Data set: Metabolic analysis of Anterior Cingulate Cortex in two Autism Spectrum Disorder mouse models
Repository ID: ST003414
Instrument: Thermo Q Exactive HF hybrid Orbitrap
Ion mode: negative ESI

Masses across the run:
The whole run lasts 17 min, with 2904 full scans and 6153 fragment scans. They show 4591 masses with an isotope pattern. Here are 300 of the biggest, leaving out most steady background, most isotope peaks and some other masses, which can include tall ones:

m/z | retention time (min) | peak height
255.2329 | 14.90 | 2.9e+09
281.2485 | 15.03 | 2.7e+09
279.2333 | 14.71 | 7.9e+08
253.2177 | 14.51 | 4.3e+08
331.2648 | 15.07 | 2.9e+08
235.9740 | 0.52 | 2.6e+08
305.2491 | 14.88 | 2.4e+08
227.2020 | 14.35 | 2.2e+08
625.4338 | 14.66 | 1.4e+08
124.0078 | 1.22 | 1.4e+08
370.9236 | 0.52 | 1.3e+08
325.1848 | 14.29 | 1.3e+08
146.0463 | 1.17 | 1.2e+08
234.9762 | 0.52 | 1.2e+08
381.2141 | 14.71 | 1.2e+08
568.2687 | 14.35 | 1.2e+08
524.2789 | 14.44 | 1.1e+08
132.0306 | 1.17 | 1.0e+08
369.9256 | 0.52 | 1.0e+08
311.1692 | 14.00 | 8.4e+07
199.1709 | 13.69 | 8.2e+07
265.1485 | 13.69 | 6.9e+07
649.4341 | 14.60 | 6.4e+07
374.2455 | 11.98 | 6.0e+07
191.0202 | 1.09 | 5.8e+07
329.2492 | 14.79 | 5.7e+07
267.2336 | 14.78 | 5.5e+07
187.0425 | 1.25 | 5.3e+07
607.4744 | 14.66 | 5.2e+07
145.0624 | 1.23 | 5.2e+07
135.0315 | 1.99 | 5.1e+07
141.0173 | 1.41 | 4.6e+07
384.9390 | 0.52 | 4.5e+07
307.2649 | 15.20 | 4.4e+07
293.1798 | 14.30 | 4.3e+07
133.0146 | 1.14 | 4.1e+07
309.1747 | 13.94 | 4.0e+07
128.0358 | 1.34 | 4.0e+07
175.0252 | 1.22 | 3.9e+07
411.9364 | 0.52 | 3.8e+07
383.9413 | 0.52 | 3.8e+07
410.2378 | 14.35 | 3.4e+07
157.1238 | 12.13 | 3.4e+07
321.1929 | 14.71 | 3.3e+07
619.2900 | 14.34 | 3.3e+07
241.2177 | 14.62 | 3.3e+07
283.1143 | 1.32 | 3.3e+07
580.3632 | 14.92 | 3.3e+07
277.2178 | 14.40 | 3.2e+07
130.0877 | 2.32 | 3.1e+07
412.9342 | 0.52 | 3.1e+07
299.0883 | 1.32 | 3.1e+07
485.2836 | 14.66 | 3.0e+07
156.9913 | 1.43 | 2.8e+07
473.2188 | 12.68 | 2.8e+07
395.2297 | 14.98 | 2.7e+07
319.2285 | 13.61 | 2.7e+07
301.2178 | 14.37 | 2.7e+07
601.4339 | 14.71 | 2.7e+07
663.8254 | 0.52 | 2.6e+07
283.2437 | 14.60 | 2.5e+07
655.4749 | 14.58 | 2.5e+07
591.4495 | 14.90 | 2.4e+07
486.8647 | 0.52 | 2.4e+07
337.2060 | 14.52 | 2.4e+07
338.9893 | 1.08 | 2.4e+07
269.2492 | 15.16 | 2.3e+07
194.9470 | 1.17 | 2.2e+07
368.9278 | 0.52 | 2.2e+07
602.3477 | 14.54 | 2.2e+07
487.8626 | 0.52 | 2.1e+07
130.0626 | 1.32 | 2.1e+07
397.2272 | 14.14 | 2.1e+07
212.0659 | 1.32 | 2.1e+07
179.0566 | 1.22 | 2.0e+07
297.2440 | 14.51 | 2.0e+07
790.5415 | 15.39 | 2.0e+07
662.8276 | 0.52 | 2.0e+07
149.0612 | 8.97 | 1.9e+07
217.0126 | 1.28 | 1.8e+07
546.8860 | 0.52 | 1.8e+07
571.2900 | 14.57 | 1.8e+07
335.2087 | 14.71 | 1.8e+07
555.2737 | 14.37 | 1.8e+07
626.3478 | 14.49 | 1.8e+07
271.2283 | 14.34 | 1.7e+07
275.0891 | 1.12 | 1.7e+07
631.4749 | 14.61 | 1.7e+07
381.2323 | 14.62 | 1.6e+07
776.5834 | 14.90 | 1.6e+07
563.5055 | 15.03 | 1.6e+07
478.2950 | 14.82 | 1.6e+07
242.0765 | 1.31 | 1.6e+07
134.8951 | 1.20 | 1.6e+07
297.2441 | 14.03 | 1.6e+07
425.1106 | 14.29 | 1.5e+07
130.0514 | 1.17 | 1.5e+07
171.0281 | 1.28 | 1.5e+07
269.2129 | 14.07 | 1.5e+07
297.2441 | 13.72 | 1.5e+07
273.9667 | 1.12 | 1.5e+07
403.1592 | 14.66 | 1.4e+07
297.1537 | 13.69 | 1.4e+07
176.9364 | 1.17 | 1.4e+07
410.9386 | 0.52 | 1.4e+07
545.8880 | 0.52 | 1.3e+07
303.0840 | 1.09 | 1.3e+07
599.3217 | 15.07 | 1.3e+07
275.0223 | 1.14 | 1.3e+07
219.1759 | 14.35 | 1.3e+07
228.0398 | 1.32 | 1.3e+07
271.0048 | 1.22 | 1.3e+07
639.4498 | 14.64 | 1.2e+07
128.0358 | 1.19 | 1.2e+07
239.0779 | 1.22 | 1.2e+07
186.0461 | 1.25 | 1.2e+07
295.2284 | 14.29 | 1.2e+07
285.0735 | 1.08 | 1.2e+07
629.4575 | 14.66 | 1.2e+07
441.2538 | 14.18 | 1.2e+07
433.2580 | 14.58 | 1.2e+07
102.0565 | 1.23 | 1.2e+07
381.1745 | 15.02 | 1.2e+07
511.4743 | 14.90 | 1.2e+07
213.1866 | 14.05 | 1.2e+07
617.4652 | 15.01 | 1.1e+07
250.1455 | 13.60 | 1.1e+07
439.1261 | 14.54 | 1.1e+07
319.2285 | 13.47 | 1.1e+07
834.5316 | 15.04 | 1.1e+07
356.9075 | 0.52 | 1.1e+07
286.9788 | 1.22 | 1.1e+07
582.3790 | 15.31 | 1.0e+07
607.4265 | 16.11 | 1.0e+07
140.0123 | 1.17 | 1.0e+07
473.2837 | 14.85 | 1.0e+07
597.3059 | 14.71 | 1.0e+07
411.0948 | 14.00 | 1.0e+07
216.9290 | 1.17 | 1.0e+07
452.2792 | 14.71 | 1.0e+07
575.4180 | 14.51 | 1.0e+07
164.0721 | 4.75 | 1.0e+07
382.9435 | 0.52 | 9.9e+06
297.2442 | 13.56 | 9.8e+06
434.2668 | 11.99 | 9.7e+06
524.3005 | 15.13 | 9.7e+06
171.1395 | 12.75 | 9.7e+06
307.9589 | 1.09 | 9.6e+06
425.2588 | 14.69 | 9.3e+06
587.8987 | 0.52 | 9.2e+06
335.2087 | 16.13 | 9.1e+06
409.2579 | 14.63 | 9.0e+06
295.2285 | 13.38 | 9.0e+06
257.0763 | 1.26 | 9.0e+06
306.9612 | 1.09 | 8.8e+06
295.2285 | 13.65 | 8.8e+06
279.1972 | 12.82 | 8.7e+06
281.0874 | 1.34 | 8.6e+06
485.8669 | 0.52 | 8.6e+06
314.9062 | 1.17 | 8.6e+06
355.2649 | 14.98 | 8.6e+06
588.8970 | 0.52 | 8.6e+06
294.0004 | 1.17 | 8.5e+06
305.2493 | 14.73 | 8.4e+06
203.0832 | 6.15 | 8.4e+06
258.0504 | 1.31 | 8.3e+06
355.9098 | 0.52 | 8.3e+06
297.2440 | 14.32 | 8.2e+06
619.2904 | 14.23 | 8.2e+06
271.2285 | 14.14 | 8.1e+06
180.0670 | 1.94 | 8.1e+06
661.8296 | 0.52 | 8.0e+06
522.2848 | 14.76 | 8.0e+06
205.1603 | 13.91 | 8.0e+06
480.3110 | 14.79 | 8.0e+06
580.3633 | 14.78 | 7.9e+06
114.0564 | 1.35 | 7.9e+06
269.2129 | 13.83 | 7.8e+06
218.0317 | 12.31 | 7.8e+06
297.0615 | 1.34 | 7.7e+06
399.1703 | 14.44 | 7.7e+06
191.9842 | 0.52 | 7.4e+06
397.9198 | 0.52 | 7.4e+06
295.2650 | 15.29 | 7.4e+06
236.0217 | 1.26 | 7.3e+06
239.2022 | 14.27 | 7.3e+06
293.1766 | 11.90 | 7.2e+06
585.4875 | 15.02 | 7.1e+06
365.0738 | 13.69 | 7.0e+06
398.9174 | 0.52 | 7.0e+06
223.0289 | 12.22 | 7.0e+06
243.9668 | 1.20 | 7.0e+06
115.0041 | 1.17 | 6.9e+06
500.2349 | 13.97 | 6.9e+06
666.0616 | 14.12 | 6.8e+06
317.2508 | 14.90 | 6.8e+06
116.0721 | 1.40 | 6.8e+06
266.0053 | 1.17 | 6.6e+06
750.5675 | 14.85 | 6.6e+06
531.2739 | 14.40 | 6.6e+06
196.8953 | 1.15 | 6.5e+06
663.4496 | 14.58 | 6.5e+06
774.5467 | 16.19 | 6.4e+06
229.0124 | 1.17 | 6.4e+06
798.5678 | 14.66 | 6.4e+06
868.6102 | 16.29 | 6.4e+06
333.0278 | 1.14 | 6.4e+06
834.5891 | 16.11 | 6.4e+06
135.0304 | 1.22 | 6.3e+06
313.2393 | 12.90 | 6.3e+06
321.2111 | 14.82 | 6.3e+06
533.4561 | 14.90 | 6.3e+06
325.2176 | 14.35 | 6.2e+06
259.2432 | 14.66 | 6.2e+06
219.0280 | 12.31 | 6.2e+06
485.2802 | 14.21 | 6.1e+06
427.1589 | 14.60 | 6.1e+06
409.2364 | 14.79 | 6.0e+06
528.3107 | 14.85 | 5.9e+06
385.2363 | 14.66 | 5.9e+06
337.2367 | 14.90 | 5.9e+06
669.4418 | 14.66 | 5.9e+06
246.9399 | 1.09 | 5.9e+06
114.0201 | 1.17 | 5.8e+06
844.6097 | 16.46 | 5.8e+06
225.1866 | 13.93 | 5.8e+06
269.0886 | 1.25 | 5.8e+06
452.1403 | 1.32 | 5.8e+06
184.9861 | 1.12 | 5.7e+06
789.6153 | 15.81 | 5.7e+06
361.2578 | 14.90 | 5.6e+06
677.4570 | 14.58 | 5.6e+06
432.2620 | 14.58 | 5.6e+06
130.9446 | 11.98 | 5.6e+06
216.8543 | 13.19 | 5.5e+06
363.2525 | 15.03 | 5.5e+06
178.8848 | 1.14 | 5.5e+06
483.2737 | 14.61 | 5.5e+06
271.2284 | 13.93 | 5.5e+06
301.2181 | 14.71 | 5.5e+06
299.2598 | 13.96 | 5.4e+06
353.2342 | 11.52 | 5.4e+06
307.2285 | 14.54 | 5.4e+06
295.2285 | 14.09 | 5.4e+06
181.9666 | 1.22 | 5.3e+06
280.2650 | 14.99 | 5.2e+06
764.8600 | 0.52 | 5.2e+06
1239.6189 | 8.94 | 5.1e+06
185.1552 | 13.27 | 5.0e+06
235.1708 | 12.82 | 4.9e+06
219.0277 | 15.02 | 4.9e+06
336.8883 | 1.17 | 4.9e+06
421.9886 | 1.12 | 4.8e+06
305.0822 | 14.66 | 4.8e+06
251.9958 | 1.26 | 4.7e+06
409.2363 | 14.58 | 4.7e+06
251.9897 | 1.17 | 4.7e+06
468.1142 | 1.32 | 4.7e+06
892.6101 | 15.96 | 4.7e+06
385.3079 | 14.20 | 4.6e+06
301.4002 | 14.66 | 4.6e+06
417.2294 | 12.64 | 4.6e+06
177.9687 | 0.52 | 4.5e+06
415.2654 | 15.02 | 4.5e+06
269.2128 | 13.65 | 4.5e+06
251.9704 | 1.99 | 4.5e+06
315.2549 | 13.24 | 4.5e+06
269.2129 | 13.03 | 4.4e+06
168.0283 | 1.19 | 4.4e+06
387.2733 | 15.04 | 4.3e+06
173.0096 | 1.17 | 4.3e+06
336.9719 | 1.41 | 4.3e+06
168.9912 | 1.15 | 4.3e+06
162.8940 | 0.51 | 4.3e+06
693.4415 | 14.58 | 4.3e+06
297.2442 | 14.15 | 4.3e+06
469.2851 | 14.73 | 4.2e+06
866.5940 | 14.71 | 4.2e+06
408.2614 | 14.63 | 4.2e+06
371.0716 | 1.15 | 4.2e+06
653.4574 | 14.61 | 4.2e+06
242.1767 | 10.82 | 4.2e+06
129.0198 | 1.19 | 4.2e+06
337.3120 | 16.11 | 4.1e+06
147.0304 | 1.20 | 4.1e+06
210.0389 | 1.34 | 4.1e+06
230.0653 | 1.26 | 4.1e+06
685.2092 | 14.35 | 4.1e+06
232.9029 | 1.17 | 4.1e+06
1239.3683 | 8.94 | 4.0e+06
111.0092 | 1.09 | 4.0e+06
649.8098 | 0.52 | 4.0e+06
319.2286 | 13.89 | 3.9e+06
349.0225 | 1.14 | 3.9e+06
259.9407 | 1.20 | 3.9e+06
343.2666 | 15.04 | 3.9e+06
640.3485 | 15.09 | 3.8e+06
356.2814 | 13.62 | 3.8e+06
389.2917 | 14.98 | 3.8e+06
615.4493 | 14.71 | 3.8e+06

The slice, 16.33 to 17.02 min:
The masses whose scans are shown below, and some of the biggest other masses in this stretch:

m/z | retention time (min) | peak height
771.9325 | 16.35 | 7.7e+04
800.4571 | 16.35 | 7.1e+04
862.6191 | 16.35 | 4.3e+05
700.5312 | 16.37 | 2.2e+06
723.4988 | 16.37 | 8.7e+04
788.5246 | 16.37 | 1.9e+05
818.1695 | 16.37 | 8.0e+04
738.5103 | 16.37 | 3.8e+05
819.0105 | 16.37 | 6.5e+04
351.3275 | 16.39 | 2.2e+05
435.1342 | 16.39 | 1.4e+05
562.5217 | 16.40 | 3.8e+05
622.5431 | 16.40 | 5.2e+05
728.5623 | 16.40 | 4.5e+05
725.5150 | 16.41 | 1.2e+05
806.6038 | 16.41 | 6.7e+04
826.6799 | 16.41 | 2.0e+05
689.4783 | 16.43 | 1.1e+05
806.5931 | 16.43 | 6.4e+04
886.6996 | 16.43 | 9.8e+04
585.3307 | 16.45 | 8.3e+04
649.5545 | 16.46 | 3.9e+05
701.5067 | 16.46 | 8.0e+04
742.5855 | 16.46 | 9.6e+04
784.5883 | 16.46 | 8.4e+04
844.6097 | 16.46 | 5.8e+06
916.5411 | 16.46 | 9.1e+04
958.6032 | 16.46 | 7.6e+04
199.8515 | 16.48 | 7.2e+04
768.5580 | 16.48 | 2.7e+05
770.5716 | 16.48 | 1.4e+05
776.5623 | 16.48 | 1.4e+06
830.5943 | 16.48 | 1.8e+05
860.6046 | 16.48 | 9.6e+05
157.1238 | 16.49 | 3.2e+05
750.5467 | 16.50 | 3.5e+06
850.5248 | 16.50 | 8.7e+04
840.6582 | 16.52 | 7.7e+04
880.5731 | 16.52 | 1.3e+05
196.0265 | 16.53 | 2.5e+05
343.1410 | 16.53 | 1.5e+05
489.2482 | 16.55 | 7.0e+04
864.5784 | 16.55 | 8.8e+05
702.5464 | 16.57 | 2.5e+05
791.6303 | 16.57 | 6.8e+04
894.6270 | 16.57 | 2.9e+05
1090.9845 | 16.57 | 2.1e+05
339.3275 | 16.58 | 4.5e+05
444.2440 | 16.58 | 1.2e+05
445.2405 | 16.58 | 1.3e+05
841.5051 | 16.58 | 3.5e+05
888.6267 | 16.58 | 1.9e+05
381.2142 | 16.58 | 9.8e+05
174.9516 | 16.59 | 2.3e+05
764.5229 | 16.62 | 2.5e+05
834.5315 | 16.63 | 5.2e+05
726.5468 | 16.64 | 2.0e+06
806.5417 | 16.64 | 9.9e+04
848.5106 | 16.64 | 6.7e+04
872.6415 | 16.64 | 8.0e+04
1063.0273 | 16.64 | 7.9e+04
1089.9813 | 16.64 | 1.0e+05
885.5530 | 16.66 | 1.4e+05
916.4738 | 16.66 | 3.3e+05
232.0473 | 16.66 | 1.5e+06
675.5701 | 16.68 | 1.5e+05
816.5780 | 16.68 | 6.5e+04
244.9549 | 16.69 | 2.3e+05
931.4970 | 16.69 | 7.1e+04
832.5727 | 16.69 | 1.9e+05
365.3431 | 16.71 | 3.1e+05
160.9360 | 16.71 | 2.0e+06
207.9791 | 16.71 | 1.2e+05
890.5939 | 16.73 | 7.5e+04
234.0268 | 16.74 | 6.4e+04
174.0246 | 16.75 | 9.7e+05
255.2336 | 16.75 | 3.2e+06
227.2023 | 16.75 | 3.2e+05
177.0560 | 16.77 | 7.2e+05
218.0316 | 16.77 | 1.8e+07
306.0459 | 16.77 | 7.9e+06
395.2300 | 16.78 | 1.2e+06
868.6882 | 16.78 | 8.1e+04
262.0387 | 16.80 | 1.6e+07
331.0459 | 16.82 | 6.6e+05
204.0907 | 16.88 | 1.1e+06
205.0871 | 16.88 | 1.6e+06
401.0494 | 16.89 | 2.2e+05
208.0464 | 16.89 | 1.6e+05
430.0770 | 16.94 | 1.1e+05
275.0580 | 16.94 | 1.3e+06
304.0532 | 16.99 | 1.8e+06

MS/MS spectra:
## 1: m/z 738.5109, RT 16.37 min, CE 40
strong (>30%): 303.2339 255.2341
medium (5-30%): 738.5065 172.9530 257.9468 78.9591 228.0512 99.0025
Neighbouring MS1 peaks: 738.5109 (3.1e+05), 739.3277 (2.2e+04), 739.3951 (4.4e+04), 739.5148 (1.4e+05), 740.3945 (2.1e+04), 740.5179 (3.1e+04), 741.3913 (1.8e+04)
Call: Lipid PE 36:4 (C41H74NO8P, [M-H]-); chains and positions are not fixed.

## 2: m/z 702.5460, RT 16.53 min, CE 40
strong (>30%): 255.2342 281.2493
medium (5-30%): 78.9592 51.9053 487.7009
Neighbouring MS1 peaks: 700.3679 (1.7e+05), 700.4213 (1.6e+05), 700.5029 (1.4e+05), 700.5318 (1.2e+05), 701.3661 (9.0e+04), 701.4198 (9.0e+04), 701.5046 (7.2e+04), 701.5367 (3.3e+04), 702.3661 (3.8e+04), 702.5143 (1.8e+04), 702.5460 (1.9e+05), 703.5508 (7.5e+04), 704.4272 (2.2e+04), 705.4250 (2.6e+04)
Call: Composition C39H77NO7P-; not identified further. Class: Glycerophospholipids.

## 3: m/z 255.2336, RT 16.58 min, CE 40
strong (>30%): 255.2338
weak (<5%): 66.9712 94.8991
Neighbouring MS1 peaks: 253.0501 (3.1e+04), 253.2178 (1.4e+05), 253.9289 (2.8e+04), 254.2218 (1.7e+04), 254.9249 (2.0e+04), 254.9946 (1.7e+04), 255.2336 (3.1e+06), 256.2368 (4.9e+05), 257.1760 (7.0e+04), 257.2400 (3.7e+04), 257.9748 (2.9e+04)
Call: Tentative composition C16H31O2-. This scan alone may not settle the call.

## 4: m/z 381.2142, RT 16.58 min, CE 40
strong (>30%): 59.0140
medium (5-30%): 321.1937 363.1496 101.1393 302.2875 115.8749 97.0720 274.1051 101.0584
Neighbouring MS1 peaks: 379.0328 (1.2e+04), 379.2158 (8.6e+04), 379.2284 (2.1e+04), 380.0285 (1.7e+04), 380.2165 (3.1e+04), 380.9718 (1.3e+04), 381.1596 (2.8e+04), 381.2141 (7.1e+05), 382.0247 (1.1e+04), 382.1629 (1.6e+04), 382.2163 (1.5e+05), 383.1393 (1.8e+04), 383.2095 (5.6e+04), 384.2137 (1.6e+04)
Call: Ranked ion formulas (unconfirmed): C17H33O9- 0.75. Losses from the precursor: C2H4O2 to 321.1937.

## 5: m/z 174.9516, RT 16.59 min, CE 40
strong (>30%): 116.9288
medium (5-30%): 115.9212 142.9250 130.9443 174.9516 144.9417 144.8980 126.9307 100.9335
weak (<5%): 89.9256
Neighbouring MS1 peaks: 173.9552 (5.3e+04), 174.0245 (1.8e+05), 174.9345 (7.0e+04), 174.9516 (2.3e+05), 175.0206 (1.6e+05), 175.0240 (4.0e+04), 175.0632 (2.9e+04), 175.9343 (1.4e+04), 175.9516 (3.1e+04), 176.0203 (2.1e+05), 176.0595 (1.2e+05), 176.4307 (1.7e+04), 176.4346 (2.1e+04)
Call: Likely inorganic or metal-containing ion. The spectrum may be mixed.

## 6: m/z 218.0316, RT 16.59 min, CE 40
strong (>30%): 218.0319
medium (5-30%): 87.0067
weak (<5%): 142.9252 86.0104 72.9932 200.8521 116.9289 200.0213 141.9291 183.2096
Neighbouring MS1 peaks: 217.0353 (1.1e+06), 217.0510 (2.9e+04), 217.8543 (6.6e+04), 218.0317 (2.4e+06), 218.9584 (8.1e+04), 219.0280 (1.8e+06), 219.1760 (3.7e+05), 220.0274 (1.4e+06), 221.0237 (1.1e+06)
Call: Likely inorganic or metal-containing ion. This scan alone may not settle the call.

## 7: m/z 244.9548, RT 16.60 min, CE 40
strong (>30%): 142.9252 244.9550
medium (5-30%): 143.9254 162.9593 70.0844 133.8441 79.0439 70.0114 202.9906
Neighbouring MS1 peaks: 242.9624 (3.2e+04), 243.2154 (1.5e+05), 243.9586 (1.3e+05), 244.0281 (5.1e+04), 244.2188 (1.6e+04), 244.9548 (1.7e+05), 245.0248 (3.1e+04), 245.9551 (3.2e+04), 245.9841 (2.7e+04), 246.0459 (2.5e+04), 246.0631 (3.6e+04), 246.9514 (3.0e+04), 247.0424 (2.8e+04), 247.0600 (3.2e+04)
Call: Likely inorganic or metal-containing ion. This scan alone may not settle the call.

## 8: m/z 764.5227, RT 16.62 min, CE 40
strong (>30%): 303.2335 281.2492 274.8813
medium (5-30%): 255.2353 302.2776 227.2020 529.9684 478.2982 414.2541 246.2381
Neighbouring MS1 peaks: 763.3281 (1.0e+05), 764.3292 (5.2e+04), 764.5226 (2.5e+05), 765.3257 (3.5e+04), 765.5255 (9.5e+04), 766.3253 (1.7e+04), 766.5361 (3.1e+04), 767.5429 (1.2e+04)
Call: Ion C43H75NO8P-, likely [M-H]- of C43H76NO8P; structure open.

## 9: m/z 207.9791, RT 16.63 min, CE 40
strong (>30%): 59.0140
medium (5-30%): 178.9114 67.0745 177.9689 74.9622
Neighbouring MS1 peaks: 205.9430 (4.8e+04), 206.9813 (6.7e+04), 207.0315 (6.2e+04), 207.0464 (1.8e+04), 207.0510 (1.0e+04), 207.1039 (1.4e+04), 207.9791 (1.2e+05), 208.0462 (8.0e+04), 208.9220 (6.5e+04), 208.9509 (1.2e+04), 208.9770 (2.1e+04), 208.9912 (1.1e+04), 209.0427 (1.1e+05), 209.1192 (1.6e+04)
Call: Losses from the precursor: CH2O to 177.9689.

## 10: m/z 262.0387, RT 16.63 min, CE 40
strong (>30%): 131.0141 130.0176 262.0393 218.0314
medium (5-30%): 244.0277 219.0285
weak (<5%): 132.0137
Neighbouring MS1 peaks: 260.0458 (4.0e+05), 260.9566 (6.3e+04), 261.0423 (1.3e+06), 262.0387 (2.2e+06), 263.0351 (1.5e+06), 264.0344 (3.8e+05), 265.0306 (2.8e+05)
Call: Likely metal adduct ion.

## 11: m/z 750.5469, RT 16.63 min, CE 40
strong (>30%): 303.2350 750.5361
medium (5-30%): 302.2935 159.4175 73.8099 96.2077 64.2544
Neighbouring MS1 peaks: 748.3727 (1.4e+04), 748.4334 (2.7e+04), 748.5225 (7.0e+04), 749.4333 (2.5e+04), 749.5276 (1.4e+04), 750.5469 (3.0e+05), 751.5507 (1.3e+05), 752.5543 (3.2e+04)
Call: Ion C43H77NO7P-, likely [M-H]- of C43H78NO7P; structure open. Class: Glycerophospholipids. This scan alone may not settle the call.

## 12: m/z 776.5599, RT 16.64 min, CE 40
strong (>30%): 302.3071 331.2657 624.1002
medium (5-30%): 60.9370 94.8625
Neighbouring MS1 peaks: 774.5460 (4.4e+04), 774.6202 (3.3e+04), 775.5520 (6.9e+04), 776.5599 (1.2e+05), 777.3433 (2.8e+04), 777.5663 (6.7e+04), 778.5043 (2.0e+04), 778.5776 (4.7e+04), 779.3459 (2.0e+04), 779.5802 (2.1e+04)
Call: A weak lead: PE O-40:6, C45H80NO7P, [M-H]-. This scan alone may not settle the call.

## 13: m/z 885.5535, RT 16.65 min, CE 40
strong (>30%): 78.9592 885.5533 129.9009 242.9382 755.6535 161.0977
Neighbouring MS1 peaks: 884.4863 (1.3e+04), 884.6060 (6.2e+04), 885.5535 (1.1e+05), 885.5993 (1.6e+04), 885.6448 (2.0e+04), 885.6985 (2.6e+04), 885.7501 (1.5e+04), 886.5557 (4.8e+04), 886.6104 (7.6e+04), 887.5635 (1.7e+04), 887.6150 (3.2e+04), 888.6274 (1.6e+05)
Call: Tentative composition C47H82O13P-. This scan alone may not settle the call.

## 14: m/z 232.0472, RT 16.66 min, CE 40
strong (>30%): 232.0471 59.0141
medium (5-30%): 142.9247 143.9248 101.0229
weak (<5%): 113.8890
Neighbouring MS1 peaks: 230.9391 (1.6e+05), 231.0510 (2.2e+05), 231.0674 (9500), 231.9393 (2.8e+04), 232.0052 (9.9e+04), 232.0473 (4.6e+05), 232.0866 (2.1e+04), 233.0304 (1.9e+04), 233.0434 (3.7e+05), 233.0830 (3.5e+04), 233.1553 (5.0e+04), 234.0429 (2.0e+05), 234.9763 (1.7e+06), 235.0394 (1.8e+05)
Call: Tentative composition C8H10NO7-. This scan alone may not settle the call.
Candidates for C8H11NO7 [M-H]-, with the chance of each: 2,3-diacetyloxy-4-amino-4-oxobutanoic acid, CC(=O)OC(C(N)=O)C(OC(C)=O)C(=O)O 0.15 | CC(=O)OC1COC2C(O[N+](=O)[O-])COC12 0.03 | something else 0.82

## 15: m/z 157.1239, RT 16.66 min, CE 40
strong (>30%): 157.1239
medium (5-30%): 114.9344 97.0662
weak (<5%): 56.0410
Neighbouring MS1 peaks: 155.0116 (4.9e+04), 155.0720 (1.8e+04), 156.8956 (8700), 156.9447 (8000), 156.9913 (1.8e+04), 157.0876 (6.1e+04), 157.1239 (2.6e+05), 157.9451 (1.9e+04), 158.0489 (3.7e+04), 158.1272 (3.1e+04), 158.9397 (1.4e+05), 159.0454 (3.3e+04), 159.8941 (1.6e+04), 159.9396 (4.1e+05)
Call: Composition C9H17O2-; not identified further.

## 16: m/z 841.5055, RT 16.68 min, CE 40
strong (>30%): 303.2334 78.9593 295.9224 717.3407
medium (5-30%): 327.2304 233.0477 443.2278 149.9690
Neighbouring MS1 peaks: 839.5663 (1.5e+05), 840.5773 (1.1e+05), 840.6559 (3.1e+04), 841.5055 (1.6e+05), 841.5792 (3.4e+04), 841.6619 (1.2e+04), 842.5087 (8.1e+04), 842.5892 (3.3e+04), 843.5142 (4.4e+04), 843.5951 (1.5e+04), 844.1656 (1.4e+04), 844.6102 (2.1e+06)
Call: Tentative composition C48H74O10P-.

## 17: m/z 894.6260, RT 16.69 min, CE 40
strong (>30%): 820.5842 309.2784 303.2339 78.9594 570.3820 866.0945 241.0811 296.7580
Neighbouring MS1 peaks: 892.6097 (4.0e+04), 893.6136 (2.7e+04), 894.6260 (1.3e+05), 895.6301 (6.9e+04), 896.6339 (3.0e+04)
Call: Composition C50H89NO10P-; not identified further.

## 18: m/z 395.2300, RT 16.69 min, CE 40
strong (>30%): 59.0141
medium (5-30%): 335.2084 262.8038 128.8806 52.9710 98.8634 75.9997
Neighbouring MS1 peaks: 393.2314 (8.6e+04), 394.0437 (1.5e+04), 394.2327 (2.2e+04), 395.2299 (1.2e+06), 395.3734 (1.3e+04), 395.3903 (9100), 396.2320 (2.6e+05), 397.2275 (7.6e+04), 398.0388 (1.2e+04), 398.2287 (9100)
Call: Ranked ion formulas (unconfirmed): C18H35O9- 0.54.

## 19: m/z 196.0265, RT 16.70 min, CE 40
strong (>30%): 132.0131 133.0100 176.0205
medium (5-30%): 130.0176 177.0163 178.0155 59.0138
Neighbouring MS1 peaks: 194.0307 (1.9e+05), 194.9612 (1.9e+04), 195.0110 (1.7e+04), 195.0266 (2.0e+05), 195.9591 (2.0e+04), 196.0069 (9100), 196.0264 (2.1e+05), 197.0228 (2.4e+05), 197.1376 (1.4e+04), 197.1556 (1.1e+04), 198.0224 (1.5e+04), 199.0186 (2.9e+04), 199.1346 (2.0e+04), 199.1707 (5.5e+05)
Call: Losses from the precursor: H2O to 178.0155, HF to 176.0205.

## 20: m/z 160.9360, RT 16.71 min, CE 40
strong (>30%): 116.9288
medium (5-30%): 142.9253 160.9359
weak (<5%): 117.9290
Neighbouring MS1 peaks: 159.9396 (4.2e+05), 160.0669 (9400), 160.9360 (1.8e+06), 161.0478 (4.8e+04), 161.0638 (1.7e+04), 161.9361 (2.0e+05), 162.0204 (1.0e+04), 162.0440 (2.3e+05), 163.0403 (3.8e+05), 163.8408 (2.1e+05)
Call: Likely inorganic or metal-containing ion.

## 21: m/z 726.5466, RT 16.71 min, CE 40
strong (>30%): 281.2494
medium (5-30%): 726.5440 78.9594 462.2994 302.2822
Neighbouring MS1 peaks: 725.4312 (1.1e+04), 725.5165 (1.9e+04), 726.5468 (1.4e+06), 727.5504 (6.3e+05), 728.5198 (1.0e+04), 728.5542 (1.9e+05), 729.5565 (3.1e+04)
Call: Lipid PE O-36:3 (C41H78NO7P, [M-H]-); chains and positions are not fixed.

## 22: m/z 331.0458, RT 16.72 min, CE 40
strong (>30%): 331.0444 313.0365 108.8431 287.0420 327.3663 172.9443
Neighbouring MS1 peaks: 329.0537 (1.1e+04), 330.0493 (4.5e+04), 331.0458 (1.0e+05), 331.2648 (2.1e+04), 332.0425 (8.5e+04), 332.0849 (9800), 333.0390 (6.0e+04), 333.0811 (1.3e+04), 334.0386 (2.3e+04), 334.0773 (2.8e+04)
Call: Tentative composition C16H16BrN2O-.

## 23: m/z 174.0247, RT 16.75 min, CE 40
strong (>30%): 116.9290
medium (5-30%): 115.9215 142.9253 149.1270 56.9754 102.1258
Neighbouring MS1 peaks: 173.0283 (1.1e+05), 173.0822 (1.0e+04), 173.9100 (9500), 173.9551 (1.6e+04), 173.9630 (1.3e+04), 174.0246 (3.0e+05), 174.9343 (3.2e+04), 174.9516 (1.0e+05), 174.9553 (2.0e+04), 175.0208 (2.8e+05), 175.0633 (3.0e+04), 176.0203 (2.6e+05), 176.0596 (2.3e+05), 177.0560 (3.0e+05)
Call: Likely inorganic or metal-containing ion.

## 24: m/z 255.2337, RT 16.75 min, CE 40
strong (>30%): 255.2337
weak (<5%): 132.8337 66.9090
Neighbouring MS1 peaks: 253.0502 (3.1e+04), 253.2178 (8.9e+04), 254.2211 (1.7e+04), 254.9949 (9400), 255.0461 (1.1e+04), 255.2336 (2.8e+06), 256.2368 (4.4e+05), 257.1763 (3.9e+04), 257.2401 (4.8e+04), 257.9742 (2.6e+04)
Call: Tentative composition C16H31O2-. This scan alone may not settle the call.

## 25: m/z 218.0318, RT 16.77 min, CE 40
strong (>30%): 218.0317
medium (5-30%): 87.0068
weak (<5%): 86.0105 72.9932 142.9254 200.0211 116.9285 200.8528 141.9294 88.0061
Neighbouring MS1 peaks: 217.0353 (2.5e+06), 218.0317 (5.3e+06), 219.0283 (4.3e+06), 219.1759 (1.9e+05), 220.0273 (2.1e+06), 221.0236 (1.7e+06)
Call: Likely inorganic or metal-containing ion. This scan alone may not settle the call.

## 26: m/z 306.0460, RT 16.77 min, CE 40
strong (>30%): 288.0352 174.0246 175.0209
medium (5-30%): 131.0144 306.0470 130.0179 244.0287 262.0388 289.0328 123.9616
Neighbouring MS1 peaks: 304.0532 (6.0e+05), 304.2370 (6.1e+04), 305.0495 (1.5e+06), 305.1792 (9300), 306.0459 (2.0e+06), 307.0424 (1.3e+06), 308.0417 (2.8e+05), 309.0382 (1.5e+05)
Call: Ranked ion formulas (unconfirmed): C13H10FN3O3P- 0.59. If right, neutral C13H11FN3O3P, [M-H]-. Losses from the precursor: H2O to 288.0352.

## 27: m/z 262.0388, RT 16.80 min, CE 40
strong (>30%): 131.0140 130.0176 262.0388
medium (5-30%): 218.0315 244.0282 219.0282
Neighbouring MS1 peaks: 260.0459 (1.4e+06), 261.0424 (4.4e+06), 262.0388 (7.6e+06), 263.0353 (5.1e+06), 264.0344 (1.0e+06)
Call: Likely metal adduct ion.

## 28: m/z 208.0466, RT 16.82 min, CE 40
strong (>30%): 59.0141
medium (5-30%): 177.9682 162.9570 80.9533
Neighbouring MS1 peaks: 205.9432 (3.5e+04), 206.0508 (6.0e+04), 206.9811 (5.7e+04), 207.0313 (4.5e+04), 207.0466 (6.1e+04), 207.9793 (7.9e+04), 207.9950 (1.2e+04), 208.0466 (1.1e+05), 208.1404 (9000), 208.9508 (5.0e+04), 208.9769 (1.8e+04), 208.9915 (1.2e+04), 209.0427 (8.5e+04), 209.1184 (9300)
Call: Tentative composition C6H10NO7-.

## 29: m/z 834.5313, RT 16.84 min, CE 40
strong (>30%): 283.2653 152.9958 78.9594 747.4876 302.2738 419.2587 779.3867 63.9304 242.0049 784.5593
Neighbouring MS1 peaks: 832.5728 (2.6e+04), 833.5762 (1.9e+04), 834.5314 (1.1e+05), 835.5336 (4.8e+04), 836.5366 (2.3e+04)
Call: Ion C46H77NO10P-, likely [M-H]- of C46H78NO10P; structure open. Class: Glycerophospholipids.

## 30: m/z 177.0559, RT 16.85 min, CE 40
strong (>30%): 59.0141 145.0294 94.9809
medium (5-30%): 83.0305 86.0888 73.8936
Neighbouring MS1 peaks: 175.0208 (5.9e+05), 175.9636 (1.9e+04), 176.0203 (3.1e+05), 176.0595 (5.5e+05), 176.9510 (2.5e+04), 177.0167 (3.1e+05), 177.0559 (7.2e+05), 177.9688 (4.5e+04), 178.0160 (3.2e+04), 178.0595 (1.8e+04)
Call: Losses from the precursor: CH4O to 145.0294.

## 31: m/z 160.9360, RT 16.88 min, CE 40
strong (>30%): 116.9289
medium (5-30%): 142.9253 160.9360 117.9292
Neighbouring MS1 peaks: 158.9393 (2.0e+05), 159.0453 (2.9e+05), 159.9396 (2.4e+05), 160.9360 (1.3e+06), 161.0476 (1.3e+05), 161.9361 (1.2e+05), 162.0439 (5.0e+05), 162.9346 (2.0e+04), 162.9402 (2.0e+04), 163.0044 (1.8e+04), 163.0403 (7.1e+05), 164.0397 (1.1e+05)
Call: Likely inorganic or metal-containing ion.

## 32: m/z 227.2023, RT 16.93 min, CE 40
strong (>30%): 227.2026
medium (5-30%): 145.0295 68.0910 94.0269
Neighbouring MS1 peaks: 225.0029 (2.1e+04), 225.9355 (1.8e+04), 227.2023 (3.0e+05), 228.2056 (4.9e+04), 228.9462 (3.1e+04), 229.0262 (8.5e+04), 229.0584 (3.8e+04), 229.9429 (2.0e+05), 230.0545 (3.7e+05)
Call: Composition C14H27O2-; not identified further.

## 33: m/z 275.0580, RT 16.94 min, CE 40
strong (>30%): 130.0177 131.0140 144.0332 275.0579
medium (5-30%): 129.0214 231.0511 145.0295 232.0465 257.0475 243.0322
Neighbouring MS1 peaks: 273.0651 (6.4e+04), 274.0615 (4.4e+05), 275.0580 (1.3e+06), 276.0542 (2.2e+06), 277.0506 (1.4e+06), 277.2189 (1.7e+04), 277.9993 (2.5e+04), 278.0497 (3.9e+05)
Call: Reads as nickel adduct ion (NiC12H15N3O-).

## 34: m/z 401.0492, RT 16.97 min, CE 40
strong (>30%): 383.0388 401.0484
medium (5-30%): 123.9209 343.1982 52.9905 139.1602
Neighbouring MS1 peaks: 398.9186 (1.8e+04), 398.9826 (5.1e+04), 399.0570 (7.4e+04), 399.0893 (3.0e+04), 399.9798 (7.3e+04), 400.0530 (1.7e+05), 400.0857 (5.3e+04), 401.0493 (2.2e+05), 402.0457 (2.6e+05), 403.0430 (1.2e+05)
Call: Tentative composition C16H7F6N4O2-.

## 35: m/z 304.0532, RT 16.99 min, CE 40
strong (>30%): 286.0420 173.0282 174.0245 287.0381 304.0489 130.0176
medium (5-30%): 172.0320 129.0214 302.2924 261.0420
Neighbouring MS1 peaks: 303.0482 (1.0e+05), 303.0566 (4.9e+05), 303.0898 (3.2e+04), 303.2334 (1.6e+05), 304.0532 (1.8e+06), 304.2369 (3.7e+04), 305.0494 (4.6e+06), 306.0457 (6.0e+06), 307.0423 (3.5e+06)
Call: Losses from the precursor: H2O to 286.0420.

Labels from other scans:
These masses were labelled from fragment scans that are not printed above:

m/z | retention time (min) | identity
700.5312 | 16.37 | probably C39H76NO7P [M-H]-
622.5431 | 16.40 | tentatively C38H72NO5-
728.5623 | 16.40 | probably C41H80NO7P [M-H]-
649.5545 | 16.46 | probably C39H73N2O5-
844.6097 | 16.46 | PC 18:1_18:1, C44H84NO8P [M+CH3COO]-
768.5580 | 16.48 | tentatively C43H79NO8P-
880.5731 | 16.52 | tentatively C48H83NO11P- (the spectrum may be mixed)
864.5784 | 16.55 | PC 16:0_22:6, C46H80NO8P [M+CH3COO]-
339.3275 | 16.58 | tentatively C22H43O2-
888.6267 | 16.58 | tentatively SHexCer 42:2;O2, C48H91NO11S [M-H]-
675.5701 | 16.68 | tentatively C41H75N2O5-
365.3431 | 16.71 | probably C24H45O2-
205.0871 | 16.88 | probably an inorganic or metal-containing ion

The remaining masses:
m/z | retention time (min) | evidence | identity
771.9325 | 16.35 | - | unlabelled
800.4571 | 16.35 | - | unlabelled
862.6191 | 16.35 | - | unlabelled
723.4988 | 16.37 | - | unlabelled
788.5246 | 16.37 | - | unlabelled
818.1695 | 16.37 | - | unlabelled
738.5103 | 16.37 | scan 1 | PE 36:4, C41H74NO8P [M-H]-
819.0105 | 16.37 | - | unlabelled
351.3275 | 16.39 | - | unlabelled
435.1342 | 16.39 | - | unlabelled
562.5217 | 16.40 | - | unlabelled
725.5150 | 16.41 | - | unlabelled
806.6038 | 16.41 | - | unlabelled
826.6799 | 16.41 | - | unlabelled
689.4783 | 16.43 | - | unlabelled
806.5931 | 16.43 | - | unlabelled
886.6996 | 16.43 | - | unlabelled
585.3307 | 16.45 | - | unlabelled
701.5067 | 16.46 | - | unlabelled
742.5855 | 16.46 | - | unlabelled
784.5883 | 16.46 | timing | probably [M-H]- of the molecule that gives 844.6097 (PC 18:1_18:1)
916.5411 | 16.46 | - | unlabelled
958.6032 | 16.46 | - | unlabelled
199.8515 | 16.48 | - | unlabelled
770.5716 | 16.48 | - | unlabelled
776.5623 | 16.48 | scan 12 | tentatively PE O-40:6, C45H80NO7P [M-H]-
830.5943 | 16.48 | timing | probably [M+HCOO]- of the molecule that gives 844.6097 (PC 18:1_18:1)
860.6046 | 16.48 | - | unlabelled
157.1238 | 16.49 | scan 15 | probably C9H17O2-
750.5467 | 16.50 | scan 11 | probably C43H78NO7P [M-H]-
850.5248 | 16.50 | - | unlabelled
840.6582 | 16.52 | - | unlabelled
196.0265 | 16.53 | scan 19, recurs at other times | unlabelled (perhaps background, or a peak's tail)
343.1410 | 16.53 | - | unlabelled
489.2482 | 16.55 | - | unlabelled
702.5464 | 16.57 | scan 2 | C39H77NO7P-
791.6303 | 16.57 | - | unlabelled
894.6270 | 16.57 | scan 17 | probably C50H89NO10P-
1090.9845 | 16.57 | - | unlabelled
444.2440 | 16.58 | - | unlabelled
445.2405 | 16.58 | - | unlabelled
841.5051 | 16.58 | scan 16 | tentatively C48H74O10P-
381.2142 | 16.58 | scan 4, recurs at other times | unlabelled (perhaps background, or a peak's tail)
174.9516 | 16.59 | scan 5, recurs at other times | probably an inorganic or metal-containing ion (perhaps background, or a peak's tail)
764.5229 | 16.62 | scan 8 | probably C43H76NO8P [M-H]-
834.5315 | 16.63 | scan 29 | probably C46H78NO10P [M-H]-
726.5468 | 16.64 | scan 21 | PE O-36:3, C41H78NO7P [M-H]-
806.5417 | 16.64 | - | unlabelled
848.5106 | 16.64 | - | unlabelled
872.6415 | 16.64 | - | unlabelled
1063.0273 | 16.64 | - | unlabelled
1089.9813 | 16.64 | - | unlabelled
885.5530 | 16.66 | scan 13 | tentatively C47H82O13P-
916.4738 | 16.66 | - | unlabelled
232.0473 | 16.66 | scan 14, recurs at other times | tentatively C8H10NO7- (perhaps background, or a peak's tail)
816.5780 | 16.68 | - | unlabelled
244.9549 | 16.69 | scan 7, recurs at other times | probably an inorganic or metal-containing ion (perhaps background, or a peak's tail)
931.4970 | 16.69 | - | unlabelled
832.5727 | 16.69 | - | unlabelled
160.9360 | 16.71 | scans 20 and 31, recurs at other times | probably an inorganic or metal-containing ion (perhaps background, or a peak's tail)
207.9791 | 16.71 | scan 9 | unlabelled
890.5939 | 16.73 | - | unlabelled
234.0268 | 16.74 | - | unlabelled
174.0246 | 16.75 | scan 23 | probably an inorganic or metal-containing ion
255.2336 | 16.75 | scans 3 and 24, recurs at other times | tentatively C16H31O2- (perhaps background, or a peak's tail)
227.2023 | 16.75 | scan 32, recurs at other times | probably C14H27O2- (perhaps background, or a peak's tail)
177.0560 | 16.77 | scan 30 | unlabelled
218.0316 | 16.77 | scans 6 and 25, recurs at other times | probably an inorganic or metal-containing ion (perhaps background, or a peak's tail)
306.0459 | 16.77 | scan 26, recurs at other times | unlabelled (perhaps background, or a peak's tail)
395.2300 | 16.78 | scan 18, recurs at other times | unlabelled (perhaps background, or a peak's tail)
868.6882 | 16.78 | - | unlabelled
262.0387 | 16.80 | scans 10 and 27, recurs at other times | probably a metal adduct ion (perhaps background, or a peak's tail)
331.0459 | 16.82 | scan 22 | tentatively C16H16BrN2O-
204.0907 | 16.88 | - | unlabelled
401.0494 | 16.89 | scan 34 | tentatively C16H7F6N4O2-
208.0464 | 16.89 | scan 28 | tentatively C6H10NO7-
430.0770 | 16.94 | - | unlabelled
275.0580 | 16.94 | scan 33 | probably a nickel adduct ion
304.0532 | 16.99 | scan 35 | unlabelled

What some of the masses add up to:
- At 16.46 min, 3 masses probably come from one molecule, PC 18:1_18:1 (C44H84NO8P): 844.6097 [M+CH3COO]-, 784.5883 [M-H]- and 830.5943 [M+HCOO]-.